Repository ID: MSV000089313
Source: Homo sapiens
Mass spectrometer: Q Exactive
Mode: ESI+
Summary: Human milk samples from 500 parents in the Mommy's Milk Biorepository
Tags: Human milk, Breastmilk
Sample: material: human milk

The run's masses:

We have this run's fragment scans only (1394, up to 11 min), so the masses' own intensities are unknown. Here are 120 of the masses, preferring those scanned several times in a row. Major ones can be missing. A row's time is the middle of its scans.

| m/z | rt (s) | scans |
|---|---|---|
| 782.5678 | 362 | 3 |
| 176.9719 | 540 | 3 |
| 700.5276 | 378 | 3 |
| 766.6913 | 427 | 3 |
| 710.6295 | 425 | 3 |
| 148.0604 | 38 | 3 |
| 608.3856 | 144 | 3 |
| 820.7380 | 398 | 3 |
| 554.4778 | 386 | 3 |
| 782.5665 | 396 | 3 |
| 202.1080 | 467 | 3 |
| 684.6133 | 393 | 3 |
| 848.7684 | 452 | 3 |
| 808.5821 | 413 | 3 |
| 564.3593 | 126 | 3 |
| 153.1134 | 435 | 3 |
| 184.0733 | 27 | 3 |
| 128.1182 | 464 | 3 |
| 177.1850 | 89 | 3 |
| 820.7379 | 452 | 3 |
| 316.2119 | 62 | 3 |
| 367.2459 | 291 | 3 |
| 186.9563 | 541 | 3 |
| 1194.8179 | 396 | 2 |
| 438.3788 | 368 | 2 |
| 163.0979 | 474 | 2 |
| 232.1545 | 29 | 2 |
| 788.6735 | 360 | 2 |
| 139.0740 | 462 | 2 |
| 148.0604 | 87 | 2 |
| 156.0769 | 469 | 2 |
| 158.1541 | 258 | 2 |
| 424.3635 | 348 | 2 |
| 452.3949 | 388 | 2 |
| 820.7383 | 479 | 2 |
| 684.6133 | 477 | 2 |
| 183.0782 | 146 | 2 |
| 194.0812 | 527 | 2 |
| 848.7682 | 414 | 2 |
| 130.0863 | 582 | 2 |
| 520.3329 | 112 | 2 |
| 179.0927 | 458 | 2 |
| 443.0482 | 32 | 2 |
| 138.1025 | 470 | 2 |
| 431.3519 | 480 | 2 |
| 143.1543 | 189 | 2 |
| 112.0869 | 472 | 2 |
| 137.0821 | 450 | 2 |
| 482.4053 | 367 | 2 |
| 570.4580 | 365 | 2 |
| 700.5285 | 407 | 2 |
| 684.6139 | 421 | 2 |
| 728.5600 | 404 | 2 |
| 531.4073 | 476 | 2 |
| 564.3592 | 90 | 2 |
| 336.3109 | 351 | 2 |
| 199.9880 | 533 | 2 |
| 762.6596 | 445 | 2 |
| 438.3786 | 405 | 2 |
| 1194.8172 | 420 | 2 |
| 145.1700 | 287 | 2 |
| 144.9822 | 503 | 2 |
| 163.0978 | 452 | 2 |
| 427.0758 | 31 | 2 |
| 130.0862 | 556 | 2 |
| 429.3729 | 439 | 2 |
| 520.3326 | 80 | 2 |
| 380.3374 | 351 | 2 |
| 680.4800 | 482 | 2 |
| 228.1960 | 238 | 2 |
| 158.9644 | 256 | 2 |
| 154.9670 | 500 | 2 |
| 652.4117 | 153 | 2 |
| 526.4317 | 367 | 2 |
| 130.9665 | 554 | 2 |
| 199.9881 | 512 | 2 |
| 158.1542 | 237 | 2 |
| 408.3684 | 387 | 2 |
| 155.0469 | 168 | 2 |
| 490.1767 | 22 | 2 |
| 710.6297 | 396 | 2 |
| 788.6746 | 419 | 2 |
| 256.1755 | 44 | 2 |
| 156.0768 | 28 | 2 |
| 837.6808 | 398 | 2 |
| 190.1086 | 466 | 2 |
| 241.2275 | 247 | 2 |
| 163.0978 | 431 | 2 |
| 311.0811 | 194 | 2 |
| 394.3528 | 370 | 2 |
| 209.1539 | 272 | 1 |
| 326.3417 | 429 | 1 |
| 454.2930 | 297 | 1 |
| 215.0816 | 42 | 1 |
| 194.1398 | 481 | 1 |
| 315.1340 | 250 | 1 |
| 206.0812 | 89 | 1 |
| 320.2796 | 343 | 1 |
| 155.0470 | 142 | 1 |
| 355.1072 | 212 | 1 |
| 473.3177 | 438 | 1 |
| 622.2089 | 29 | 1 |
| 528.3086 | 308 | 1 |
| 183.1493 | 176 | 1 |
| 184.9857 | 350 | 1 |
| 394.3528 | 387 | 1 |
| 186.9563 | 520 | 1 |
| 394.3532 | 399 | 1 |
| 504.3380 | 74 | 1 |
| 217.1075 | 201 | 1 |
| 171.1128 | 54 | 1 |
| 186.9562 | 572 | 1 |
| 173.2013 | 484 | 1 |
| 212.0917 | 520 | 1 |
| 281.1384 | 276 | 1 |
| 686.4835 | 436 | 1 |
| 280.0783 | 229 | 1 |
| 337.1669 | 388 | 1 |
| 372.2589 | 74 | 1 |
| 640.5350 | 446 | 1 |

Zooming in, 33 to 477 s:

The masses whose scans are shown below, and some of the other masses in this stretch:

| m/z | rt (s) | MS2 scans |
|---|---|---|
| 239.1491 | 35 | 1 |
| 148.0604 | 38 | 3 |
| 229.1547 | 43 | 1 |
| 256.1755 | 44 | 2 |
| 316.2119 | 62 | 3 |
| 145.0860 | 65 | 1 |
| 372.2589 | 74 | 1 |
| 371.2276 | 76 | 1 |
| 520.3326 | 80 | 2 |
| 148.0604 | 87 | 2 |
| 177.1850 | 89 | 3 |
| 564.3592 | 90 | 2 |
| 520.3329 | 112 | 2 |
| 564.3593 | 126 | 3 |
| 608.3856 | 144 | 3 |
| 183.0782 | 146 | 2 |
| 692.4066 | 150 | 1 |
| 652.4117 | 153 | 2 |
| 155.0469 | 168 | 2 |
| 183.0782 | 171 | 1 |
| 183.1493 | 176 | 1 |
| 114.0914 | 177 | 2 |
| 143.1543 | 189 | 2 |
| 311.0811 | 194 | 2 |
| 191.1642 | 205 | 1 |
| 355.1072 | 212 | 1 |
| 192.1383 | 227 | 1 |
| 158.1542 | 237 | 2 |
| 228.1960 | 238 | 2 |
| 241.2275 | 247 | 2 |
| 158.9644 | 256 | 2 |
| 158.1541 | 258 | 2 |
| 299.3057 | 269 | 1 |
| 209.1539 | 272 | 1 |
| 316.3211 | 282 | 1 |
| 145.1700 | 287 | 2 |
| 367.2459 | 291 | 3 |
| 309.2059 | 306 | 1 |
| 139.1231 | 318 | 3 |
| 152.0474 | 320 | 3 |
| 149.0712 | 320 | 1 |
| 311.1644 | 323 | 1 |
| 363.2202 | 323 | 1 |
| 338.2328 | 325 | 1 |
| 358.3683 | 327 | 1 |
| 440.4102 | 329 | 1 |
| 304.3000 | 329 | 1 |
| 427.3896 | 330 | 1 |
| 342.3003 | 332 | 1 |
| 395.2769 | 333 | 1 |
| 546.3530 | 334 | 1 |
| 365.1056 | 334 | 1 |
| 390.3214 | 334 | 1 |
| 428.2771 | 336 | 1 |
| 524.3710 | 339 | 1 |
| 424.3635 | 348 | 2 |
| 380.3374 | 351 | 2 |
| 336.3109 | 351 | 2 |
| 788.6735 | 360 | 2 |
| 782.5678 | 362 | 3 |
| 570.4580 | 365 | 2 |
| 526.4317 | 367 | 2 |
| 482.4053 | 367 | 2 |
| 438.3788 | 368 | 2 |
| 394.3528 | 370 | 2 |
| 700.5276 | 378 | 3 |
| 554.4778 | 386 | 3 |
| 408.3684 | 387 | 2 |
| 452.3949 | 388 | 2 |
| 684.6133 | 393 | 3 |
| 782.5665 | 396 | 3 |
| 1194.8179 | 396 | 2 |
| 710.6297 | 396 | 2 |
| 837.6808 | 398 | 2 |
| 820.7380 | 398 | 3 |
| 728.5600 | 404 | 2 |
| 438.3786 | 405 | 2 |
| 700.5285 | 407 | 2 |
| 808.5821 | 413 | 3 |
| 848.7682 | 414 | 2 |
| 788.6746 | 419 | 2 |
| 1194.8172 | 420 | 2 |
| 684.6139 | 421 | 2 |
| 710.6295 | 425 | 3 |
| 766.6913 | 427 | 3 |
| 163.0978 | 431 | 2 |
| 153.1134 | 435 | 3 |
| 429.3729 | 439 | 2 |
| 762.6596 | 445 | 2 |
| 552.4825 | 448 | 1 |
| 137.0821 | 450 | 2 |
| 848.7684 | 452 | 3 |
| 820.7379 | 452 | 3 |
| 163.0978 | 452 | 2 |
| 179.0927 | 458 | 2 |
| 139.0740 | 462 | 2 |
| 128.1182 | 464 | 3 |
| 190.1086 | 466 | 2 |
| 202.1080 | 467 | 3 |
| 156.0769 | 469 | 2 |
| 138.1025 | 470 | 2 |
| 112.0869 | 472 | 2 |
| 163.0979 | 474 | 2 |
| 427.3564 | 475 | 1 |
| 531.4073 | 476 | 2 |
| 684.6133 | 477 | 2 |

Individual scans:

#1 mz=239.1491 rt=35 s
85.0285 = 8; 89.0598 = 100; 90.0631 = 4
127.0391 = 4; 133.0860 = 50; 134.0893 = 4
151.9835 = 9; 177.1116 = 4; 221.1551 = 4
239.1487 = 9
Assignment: C10H23O6+; most likely C10H22O6 as [M+H]+. No structure assigned. Confidence 0.95.
Possible structures for C10H22O6 [M+H]+ (probability): 35% pentaethylene glycol, OCCOCCOCCOCCOCCO; 65% something else
Peak assignments: 85.0285 C4H5O2+; 89.0598 C4H9O2+; 133.0860 C6H13O3+; 177.1116 C8H17O4+ loss of C2H6O2; 239.1487 C10H23O6+ precursor

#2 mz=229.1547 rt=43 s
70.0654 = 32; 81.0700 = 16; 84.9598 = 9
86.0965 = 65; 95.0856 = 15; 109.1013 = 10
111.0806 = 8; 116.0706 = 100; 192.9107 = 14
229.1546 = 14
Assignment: C11H21N2O3+; most likely C11H20N2O3 as [M+H]+. No structure assigned. Confidence 0.98. Likely class: Carboxylic acids and derivatives.
Possible structures for C11H20N2O3 [M+H]+ (probability): 13% H-Ile-Pro-OH, CCC(C)C(N)C(=O)N1CCCC1C(=O)O; 6% Leucylproline, CC(C)CC(N)C(=O)N1CCCC1C(=O)O; 81% something else
Peak assignments: 70.0654 C4H8N+; 81.0700 C6H9+; 86.0965 C5H12N+; 95.0856 C7H11+; 109.1013 C8H13+; 111.0806 C7H11O+; 116.0706 C5H10NO2+; 229.1546 C11H21N2O3+ precursor

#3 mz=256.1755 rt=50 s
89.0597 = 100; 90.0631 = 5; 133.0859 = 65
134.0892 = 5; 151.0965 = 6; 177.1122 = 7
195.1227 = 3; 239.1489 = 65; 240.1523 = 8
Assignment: C10H22O6, seen as [M+NH4]+; assigned to pentaethylene glycol, OCCOCCOCCOCCOCCO. Confidence 0.91. Likely class: Organooxygen compounds.
Possible structures for C10H22O6 [M+NH4]+ (probability): 91% pentaethylene glycol, OCCOCCOCCOCCOCCO; 9% something else
Peak assignments: 89.0597 C4H9O2+ (*CCOCCO); 133.0859 C6H13O3+ (*CCOCCOCCO); 151.0965 C6H15O4+ (*OCCOCCOCCO); 177.1122 C8H17O4+ (*CCOCCOCCOCCO); 239.1489 C10H23O6+ loss of NH3

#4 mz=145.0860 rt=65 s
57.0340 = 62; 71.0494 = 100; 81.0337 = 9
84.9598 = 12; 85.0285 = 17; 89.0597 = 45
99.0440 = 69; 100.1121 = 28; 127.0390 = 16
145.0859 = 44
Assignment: Ion formula C7H13O3+; adduct and structure open. Confidence 1.00.
Peak assignments: 57.0340 C3H5O+ loss of C4H8O2; 71.0494 C4H7O+ loss of C3H6O2; 81.0337 C5H5O+; 85.0285 C4H5O2+ loss of C3H8O; 89.0597 C4H9O2+ loss of C3H4O; 99.0440 C5H7O2+ loss of C2H6O; 145.0859 C7H13O3+ precursor

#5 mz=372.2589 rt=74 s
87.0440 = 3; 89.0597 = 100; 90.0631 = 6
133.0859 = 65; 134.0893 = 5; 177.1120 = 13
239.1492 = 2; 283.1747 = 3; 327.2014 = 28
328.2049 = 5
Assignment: C16H38NO8+; most likely C16H34O8 as [M+NH4]+. No structure assigned. Confidence 0.94.
Possible structures for C16H34O8 [M+NH4]+ (probability): 20% CCOCCOCCOCCOCCOCCOCCOCCO; 80% something else
Peak assignments: 89.0597 C4H9O2+; 133.0859 C6H13O3+; 177.1120 C8H17O4+; 327.2014 C14H31O8+ loss of C2H7N

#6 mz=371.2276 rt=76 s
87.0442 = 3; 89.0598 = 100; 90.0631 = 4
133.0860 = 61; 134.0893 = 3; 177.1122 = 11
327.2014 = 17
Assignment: C16H34O9, seen as [M+H]+; assigned to Octaethylene glycol, OCCOCCOCCOCCOCCOCCOCCOCCO. Confidence 0.92. Likely class: Organooxygen compounds.
Possible structures for C16H34O9 [M+H]+ (probability): 92% Octaethylene glycol, OCCOCCOCCOCCOCCOCCOCCOCCO; 8% something else
Peak assignments: 89.0598 C4H9O2+ (*CCOCCO); 133.0860 C6H13O3+ (*CCOCCOCCO); 177.1122 C8H17O4+ (*CCOCCOCCOCCO); 327.2014 C14H31O8+ loss of C2H4O

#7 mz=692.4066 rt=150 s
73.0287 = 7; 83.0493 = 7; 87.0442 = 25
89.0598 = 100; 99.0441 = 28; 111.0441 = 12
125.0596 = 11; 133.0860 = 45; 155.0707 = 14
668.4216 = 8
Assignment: C30H62NO16+; most likely C30H58O16 as [M+NH4]+. No structure assigned. Confidence 0.92.
Possible structures for C30H58O16 [M+NH4]+ (probability): 13% OCCOCCOCCOCCOCCOCCOC1COC2C(OCCOCCOCCOCCOCCOCCO)COC12 (in silico); 5% O=C(O)CCCCC(=O)OCCOCCOCCOCCOCCOCCOCCOCCOCCOCCOCCOCCO; 3% O=C(CCCCC(=O)OCCOCCOCCOCCOCCOCCO)OCCOCCOCCOCCOCCOCCO (in silico); 79% something else
Peak assignments: 73.0287 C3H5O2+; 83.0493 C5H7O+; 87.0442 C4H7O2+; 89.0598 C4H9O2+; 99.0441 C5H7O2+; 111.0441 C6H7O2+; 125.0596 C7H9O2+; 133.0860 C6H13O3+; 155.0707 C8H11O3+

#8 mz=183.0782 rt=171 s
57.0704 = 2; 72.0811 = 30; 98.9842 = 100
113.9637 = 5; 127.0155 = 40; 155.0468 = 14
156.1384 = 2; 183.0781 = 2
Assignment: C6H15O4P, seen as [M+H]+; assigned to Triethyl phosphate, CCOP(=O)(OCC)OCC. Confidence 0.96.
Possible structures for C6H15O4P [M+H]+ (probability): 96% Triethyl phosphate, CCOP(=O)(OCC)OCC; 4% something else
Peak assignments: 98.9842 H4O4P+ loss of C6H12; 127.0155 C2H8O4P+ loss of C4H8; 155.0468 C4H12O4P+ loss of C2H4; 183.0781 C6H16O4P+ precursor

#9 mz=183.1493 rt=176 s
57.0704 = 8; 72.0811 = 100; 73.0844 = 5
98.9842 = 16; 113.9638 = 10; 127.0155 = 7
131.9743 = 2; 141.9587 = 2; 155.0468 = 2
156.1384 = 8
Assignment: C10H19N2O+; most likely C10H18N2O as [M+H]+. No structure assigned. Confidence 0.95.
Peak assignments: 57.0704 C4H9+; 72.0811 C4H10N+; 156.1384 C9H18NO+ loss of HCN

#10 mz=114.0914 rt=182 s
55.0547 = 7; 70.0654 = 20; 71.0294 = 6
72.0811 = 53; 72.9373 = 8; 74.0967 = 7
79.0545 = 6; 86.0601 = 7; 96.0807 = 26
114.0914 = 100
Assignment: Ion formula C6H12NO+; adduct and structure open. Confidence 1.00.
Peak assignments: 55.0547 C4H7+ loss of C2H5NO; 70.0654 C4H8N+ loss of C2H4O; 72.0811 C4H10N+ loss of C2H2O; 79.0545 C6H7+ loss of H2O + NH3; 86.0601 C4H8NO+ loss of C2H4; 96.0807 C6H10N+ loss of H2O; 114.0914 C6H12NO+ precursor

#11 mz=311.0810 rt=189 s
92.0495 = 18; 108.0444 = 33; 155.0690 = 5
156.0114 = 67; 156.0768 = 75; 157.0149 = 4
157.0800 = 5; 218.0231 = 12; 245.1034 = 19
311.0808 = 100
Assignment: [M+H]+ of Sulfadimethoxine (C12H14N4O4S); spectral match. COc1cc(NS(=O)(=O)c2ccc(N)cc2)nc(OC)n1 Alternative with the same formula: Sulfadoxine (COc1ncnc(NS(=O)(=O)c2ccc(N)cc2)c1OC). Class: Benzenoids / Benzene and substituted derivatives.
Peak assignments: 92.0495 C6H6N+; 108.0444 C6H6NO+; 156.0114 C6H6NO2S+; 156.0768 C6H10N3O2+; 218.0231 C6H8N3O4S+ loss of C6H7N; 245.1034 C12H13N4O2+ loss of H2O2S; 311.0808 C12H15N4O4S+ precursor

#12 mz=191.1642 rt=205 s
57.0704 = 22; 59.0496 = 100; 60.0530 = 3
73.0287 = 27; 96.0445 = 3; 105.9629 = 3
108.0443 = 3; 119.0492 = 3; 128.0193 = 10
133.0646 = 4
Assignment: C10H23O3+; most likely C10H22O3 as [M+H]+. No structure assigned. Confidence 0.96. Likely class: Organooxygen compounds.
Possible structures for C10H22O3 [M+H]+ (probability): 22% 1-(1-butoxypropan-2-yloxy)propan-2-ol, CCCCOCC(C)OCC(C)O; 6% 2-(2-butoxypropoxy)propan-1-ol, CCCCOC(C)COC(C)CO; 4% 3-(3-butoxypropoxy)propan-1-ol, CCCCOCCCOCCCO (in silico); 68% something else
Peak assignments: 57.0704 C4H9+; 59.0496 C3H7O+; 73.0287 C3H5O2+

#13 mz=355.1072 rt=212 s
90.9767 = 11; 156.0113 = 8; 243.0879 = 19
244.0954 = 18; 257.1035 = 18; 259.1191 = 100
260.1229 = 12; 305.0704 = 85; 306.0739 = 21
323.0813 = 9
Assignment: C14H19N4O5S+; most likely C14H18N4O5S as [M+H]+. No structure assigned. Confidence 0.96.
Peak assignments: 156.0113 C6H6NO2S+; 243.0879 C12H11N4O2+; 244.0954 C12H12N4O2+•; 257.1035 C13H13N4O2+; 259.1191 C13H15N4O2+ loss of CH4O3S; 305.0704 C13H13N4O3S+; 323.0813 C13H15N4O4S+ loss of CH4O

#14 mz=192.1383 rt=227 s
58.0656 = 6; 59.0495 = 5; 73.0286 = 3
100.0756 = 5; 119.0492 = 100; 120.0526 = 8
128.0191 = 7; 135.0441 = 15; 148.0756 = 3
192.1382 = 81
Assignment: Ion formula C12H18NO+; adduct and structure open. Confidence 1.00.
Peak assignments: 58.0656 C3H8N+; 59.0495 C3H7O+; 100.0756 C5H10NO+ loss of C7H8; 119.0492 C8H7O+ loss of C4H11N; 192.1382 C12H18NO+ precursor

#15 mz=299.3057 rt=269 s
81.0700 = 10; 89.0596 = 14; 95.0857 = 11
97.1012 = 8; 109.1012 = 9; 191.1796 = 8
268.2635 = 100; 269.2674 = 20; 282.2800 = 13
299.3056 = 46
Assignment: C18H39N2O+; most likely C18H38N2O as [M+H]+. No structure assigned. Confidence 0.94.
Possible structures for C18H38N2O [M+H]+ (probability): 50% N-[3-(methylamino)propyl]tetradecanamide, CCCCCCCCCCCCCC(=O)NCCCNC; 50% something else
Peak assignments: 81.0700 C6H9+; 95.0857 C7H11+; 97.1012 C7H13+; 109.1012 C8H13+; 268.2635 C17H34NO+ loss of CH5N; 282.2800 C18H36NO+ loss of NH3; 299.3056 C18H39N2O+ precursor

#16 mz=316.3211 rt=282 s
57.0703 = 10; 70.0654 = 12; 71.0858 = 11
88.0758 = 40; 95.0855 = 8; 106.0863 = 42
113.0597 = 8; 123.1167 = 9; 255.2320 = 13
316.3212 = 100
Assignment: Ion formula C19H42NO2+; adduct and structure open. Confidence 1.00.
Peak assignments: 57.0703 C4H9+; 71.0858 C5H11+; 95.0855 C7H11+; 123.1167 C9H15+; 316.3212 C19H42NO2+ precursor

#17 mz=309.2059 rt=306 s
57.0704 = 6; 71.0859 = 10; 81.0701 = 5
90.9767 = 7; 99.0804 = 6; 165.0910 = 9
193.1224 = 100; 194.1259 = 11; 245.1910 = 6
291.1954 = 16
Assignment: Ion formula C18H29O4+; adduct and structure open. Confidence 0.99.
Peak assignments: 57.0704 C4H9+; 71.0859 C5H11+; 81.0701 C6H9+; 99.0804 C6H11O+; 165.0910 C10H13O2+; 193.1224 C12H17O2+; 245.1910 C17H25O+ loss of CH2O2 + H2O; 291.1954 C18H27O3+ loss of H2O

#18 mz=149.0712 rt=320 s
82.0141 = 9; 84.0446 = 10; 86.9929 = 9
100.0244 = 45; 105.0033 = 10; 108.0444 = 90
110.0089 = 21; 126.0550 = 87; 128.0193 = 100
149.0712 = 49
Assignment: Best ion formula, uncertain: C8H9N2O+. Some main peaks are unassigned, so the spectrum may be mixed.

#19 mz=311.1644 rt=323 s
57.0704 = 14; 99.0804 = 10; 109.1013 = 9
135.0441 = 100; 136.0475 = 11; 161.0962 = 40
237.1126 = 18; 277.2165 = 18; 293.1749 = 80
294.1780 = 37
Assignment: [M+H]+ of C20H22O3; best candidate, uncertain: Avobenzone, COc1ccc(C(=O)CC(=O)c2ccc(C(C)(C)C)cc2)cc1. Some main peaks are unassigned, so the spectrum may be mixed.

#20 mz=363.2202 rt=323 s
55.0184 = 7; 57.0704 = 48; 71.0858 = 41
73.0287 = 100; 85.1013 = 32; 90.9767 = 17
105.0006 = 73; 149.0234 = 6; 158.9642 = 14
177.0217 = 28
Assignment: Best ion formula, uncertain: C18H35O5S+. Confidence 0.80.
Possible structures for C18H34O5S [M+H]+ (probability): 17% CCCCCCCCCCCCOC(=O)CCS(=O)CCC(=O)O (in silico); 83% something else
Peak assignments: 55.0184 C3H3O+; 57.0704 C4H9+; 71.0858 C5H11+; 73.0287 C3H5O2+; 85.1013 C6H13+; 105.0006 C3H5O2S+; 177.0217 C6H9O4S+

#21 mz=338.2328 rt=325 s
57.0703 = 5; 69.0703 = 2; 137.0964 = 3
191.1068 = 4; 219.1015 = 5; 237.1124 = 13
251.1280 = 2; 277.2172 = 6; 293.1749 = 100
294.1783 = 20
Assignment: Best ion formula, uncertain: C19H32NO4+. A better scan would help confirm this. Confidence 0.77.
Peak assignments: 57.0703 C4H9+; 237.1124 C13H17O4+; 277.2172 C18H29O2+ loss of CH3NO2; 293.1749 C17H25O4+ loss of C2H7N

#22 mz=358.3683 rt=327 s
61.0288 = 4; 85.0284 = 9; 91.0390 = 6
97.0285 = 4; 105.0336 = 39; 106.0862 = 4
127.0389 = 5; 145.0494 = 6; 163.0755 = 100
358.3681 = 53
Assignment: Ion formula C22H48NO2+; adduct and structure open.

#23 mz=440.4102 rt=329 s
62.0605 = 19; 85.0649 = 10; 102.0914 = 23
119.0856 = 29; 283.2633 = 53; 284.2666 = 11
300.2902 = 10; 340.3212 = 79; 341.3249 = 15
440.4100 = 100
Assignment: C27H54NO3+; most likely C27H53NO3 as [M+H]+. No structure assigned. Confidence 0.86.
Peak assignments: 62.0605 C2H8NO+; 85.0649 C5H9O+; 102.0914 C5H12NO+; 119.0856 C9H11+; 283.2633 C18H35O2+; 300.2902 C18H38NO2+; 340.3212 C21H42NO2+; 440.4100 C27H54NO3+ precursor

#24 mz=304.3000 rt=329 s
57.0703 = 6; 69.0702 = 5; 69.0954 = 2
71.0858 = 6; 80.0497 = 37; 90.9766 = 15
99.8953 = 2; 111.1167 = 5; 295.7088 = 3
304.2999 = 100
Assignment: Likely Cetylpyridinium, CCCCCCCCCCCCCCCC[n+]1ccccc1 or a close isomer (C21H38N, [M]+). Confidence 0.89. Likely class: Pyridines and derivatives.
Peak assignments: 57.0703 C4H9+; 69.0702 C5H9+; 71.0858 C5H11+; 80.0497 C5H6N+; 111.1167 C8H15+; 304.2999 C21H38N+ precursor

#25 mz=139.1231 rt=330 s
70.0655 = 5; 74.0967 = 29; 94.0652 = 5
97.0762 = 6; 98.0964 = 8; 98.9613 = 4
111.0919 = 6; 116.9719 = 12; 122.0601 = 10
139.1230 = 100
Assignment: Best ion formula, uncertain: C8H15N2+. Confidence 0.88.
Peak assignments: 70.0655 C4H8N+ loss of C4H7N; 74.0967 C4H12N+ loss of C4H3N; 94.0652 C6H8N+ loss of C2H7N; 97.0762 C5H9N2+ loss of C3H6; 98.0964 C6H12N+ loss of C2H3N; 111.0919 C6H11N2+ loss of C2H4; 139.1230 C8H15N2+ precursor

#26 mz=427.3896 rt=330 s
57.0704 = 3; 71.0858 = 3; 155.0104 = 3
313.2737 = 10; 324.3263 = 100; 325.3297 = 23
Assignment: Tentatively carboxymethyl-dimethyl-[3-(octadecanoylamino)propyl]azanium, CCCCCCCCCCCCCCCCCC(=O)NCCC[N+](C)(C)CC(=O)[O-] or a related isomer (C25H50N2O3, [M+H]+). Confidence 0.68.
Peak assignments: 313.2737 C19H37O3+; 324.3263 C21H42NO+

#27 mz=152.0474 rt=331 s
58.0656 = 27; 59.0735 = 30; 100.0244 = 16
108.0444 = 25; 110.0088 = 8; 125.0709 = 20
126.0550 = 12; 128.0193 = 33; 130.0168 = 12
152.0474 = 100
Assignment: Best ion formula, uncertain: C6H11KNO+. This ion alone may not settle the call.

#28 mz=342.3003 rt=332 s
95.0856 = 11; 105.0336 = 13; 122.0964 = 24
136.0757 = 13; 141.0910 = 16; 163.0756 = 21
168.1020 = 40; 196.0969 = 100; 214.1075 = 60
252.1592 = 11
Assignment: Ion formula C20H40NO3+; adduct and structure open. A better scan would help confirm this.

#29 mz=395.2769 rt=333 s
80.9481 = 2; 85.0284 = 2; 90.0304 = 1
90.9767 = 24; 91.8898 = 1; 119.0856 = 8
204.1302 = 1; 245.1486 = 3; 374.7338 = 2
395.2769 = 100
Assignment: Best ion formula, uncertain: C21H40NaO5+. This ion alone may not settle the call.

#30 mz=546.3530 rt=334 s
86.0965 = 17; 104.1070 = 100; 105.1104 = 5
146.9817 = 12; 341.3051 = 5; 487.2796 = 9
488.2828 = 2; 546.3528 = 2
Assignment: C26H54NNaO7P+; most likely C26H54NO7P as [M+Na]+. No structure assigned. Confidence 0.98. Likely class: Glycerophospholipids.
Peak assignments: 86.0965 C5H12N+; 104.1070 C5H14NO+; 146.9817 C2H5NaO4P+; 341.3051 C21H41O3+; 487.2796 C23H45NaO7P+ loss of C3H9N; 546.3528 C26H54NNaO7P+ precursor

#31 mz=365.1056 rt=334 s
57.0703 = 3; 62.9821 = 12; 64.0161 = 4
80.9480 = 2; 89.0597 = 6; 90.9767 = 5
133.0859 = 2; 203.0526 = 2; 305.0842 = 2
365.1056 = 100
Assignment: C12H22NaO11+; most likely C12H22O11 as [M+Na]+. No structure assigned. Confidence 0.71. Likely class: Organooxygen compounds. A better scan would help confirm this.
Peak assignments: 57.0703 C4H9+; 89.0597 C4H9O2+; 133.0859 C6H13O3+; 203.0526 C6H12NaO6+; 305.0842 C10H18NaO9+ loss of C2H4O2; 365.1056 C12H22NaO11+ precursor

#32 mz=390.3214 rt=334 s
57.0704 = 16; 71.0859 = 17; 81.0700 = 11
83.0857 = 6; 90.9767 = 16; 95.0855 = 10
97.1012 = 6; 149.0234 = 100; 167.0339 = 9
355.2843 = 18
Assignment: C21H44NO5+; most likely C21H40O5 as [M+NH4]+. No structure assigned.

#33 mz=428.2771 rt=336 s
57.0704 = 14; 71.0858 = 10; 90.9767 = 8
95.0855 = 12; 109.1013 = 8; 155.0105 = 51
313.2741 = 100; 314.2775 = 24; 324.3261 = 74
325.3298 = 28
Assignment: Ion formula C21H43KNO5+; adduct and structure open. This ion alone may not settle the call. Confidence 0.92.
Peak assignments: 57.0704 C4H9+; 71.0858 C5H11+; 95.0855 C7H11+; 109.1013 C8H13+; 155.0105 C5H8KO3+; 313.2741 C19H37O3+

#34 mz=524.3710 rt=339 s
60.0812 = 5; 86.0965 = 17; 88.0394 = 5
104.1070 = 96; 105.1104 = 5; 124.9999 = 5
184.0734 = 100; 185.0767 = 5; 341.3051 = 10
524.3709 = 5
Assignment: Elutes with scan 30, and together they fit one molecule, C26H54NO7P, as [M+Na]+ there and [M+H]+ here. Lipid: LPC 18:0 (C26H54NO7P, [M+H]+).
Peak assignments: 60.0812 C3H10N+; 86.0965 C5H12N+; 88.0394 C3H6NO2+; 104.1070 C5H14NO+; 124.9999 C2H6O4P+; 184.0734 C5H15NO4P+; 341.3051 C21H41O3+; 524.3709 C26H55NO7P+ precursor

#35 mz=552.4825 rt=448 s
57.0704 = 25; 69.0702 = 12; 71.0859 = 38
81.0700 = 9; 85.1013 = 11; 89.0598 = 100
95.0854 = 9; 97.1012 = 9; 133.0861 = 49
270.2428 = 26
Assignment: Ion formula C30H66NO7+; adduct and structure open. Confidence 0.99. Likely class: Organooxygen compounds.
Peak assignments: 57.0704 C4H9+; 69.0702 C5H9+; 71.0859 C5H11+; 81.0700 C6H9+; 85.1013 C6H13+; 95.0854 C7H11+; 97.1012 C7H13+; 270.2428 C16H32NO2+

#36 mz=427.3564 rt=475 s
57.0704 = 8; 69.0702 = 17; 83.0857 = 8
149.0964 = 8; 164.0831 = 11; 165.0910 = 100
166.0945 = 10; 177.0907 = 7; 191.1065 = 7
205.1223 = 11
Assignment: C29H47O2+; most likely C29H46O2 as [M+H]+. No structure assigned. Confidence 0.82.
Possible structures for C29H46O2 [M+H]+ (probability): 49% CC(C)=CCCC(C)=CCCC(C)CCCC1(C)CCc2c(C)c(O)c(C)c(C)c2O1; 51% something else
Peak assignments: 57.0704 C4H9+; 69.0702 C5H9+; 83.0857 C6H11+; 149.0964 C10H13O+; 164.0831 C10H12O2+•; 165.0910 C10H13O2+; 177.0907 C11H13O2+; 191.1065 C12H15O2+; 205.1223 C13H17O2+

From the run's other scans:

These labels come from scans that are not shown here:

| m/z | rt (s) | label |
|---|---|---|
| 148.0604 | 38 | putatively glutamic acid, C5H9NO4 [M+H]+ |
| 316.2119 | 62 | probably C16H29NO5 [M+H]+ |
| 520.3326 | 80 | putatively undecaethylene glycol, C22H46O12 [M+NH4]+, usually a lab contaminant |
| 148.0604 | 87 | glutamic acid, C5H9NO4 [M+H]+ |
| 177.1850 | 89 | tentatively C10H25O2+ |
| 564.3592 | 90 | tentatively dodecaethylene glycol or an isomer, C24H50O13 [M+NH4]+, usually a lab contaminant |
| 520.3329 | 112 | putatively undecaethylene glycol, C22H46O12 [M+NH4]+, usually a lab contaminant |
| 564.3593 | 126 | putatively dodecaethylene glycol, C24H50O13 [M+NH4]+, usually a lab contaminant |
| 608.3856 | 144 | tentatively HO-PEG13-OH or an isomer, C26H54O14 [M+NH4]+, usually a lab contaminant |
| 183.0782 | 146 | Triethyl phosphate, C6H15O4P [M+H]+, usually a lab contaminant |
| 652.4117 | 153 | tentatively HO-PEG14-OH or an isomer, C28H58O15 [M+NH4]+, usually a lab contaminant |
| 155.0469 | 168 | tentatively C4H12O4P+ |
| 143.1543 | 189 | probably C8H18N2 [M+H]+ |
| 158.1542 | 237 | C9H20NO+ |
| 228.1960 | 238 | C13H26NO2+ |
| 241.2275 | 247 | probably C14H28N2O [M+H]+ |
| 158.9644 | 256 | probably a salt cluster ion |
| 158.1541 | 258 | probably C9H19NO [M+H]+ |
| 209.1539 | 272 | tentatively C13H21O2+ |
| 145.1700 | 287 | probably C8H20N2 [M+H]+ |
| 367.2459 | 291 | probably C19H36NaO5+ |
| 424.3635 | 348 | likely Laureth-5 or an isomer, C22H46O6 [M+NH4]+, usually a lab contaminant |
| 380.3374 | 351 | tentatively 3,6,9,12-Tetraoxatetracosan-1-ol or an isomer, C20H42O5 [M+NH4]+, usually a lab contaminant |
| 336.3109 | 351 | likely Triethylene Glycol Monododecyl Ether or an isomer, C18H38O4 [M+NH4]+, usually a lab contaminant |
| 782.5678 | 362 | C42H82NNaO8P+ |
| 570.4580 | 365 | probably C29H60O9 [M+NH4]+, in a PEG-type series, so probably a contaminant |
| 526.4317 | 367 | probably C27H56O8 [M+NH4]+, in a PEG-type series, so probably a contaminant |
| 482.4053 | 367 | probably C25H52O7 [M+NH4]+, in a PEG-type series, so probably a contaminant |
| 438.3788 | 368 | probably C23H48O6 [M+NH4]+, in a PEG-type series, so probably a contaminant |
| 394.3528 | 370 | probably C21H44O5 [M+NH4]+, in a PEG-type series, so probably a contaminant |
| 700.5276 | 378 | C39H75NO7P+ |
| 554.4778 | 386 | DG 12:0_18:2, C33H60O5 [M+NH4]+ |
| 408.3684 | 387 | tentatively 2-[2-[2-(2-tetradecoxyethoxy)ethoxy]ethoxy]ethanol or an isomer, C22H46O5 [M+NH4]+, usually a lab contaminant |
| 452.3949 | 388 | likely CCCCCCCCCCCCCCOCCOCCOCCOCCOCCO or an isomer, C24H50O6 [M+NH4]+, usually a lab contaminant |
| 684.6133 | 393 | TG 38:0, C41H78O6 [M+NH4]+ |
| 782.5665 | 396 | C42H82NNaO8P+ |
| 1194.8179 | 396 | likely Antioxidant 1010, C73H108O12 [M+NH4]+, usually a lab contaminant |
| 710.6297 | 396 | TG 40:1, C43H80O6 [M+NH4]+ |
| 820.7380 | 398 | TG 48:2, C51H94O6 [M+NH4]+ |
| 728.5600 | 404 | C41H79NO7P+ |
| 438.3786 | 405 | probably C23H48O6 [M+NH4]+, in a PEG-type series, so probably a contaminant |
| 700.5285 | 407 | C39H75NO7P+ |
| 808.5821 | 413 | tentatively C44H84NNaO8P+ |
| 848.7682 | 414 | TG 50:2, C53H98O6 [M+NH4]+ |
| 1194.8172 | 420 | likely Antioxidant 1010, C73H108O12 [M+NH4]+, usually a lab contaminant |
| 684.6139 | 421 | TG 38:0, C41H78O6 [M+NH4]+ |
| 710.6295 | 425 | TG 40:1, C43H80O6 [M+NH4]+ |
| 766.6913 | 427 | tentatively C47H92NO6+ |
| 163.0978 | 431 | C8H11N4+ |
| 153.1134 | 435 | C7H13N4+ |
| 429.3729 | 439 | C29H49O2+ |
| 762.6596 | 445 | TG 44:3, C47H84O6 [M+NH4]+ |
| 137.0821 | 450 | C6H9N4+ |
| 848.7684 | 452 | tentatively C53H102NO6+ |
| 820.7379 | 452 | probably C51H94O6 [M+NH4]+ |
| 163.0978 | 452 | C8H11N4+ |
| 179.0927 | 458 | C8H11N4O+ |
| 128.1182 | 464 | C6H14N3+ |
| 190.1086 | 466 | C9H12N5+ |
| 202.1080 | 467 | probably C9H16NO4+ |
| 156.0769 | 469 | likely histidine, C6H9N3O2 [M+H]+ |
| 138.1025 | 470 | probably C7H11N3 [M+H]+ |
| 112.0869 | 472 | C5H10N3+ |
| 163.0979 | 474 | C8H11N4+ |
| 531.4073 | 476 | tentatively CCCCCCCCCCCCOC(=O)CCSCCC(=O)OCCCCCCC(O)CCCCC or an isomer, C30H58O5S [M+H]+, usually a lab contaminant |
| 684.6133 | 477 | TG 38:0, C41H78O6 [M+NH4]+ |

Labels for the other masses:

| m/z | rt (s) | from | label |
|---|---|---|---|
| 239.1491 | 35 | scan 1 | probably C10H22O6 [M+H]+ |
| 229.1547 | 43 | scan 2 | probably C11H20N2O3 [M+H]+ |
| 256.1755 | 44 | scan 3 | pentaethylene glycol, C10H22O6 [M+NH4]+, usually a lab contaminant |
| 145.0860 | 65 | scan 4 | C7H13O3+ |
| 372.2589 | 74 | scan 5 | probably C16H34O8 [M+NH4]+, in a PEG-type series, so probably a contaminant |
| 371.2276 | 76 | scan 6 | Octaethylene glycol, C16H34O9 [M+H]+, usually a lab contaminant |
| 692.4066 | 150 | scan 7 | probably C30H58O16 [M+NH4]+ |
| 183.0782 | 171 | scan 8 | Triethyl phosphate, C6H15O4P [M+H]+, usually a lab contaminant |
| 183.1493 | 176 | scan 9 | probably C10H18N2O [M+H]+ |
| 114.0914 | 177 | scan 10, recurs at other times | C6H12NO+ (perhaps background, or a peak's tail) |
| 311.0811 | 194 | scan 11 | putatively Sulfadimethoxine or an isomer, C12H14N4O4S [M+H]+, often an added standard |
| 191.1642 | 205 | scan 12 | probably C10H22O3 [M+H]+ |
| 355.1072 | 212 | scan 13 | probably C14H18N4O5S [M+H]+ |
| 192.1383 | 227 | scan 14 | C12H18NO+ |
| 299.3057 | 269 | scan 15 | probably C18H38N2O [M+H]+ |
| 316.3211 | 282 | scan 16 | C19H42NO2+ |
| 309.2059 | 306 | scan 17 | C18H29O4+ |
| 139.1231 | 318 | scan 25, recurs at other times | tentatively C8H15N2+ (perhaps background, or a peak's tail) |
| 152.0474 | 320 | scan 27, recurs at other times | tentatively C6H11KNO+ (perhaps background, or a peak's tail) |
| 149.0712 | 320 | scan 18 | tentatively C8H9N2O+ (the spectrum may be mixed) |
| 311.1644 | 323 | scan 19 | tentatively Avobenzone, C20H22O3 [M+H]+ (the spectrum may be mixed) |
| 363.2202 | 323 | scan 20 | tentatively C18H35O5S+ |
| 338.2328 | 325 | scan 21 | tentatively C19H32NO4+ |
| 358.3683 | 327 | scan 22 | probably C22H48NO2+ |
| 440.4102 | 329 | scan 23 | probably C27H53NO3 [M+H]+ |
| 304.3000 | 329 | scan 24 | likely Cetylpyridinium or an isomer, C21H38N [M]+, usually a lab contaminant |
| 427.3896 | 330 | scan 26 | tentatively carboxymethyl-dimethyl-[3-(octadecanoylamino)propyl]azanium or an isomer, C25H50N2O3 [M+H]+, usually a lab contaminant |
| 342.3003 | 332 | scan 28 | probably C20H40NO3+ |
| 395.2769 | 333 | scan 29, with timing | probably [M+Na]+ of the molecule that gives 390.3214 (C21H40O5) |
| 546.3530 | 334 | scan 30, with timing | probably [M+Na]+ of the molecule that gives 524.3710 (LPC 18:0) |
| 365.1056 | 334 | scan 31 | probably C12H22O11 [M+Na]+ |
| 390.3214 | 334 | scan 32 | probably C21H40O5 [M+NH4]+ |
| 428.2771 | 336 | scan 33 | probably C21H43KNO5+ |
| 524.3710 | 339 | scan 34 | LPC 18:0, C26H54NO7P [M+H]+ |
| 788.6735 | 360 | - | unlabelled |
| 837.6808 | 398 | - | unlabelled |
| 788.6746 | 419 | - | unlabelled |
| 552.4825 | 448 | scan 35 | C30H66NO7+ |
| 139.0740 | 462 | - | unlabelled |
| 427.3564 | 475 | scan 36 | probably C29H46O2 [M+H]+ |

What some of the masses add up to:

- At 334 s, 2 masses probably come from one molecule, C21H40O5: 390.3214 [M+NH4]+ and 395.2769 [M+Na]+.
- At 339 s, 2 masses probably come from one molecule, LPC 18:0 (C26H54NO7P): 524.3710 [M+H]+ and 546.3530 [M+Na]+.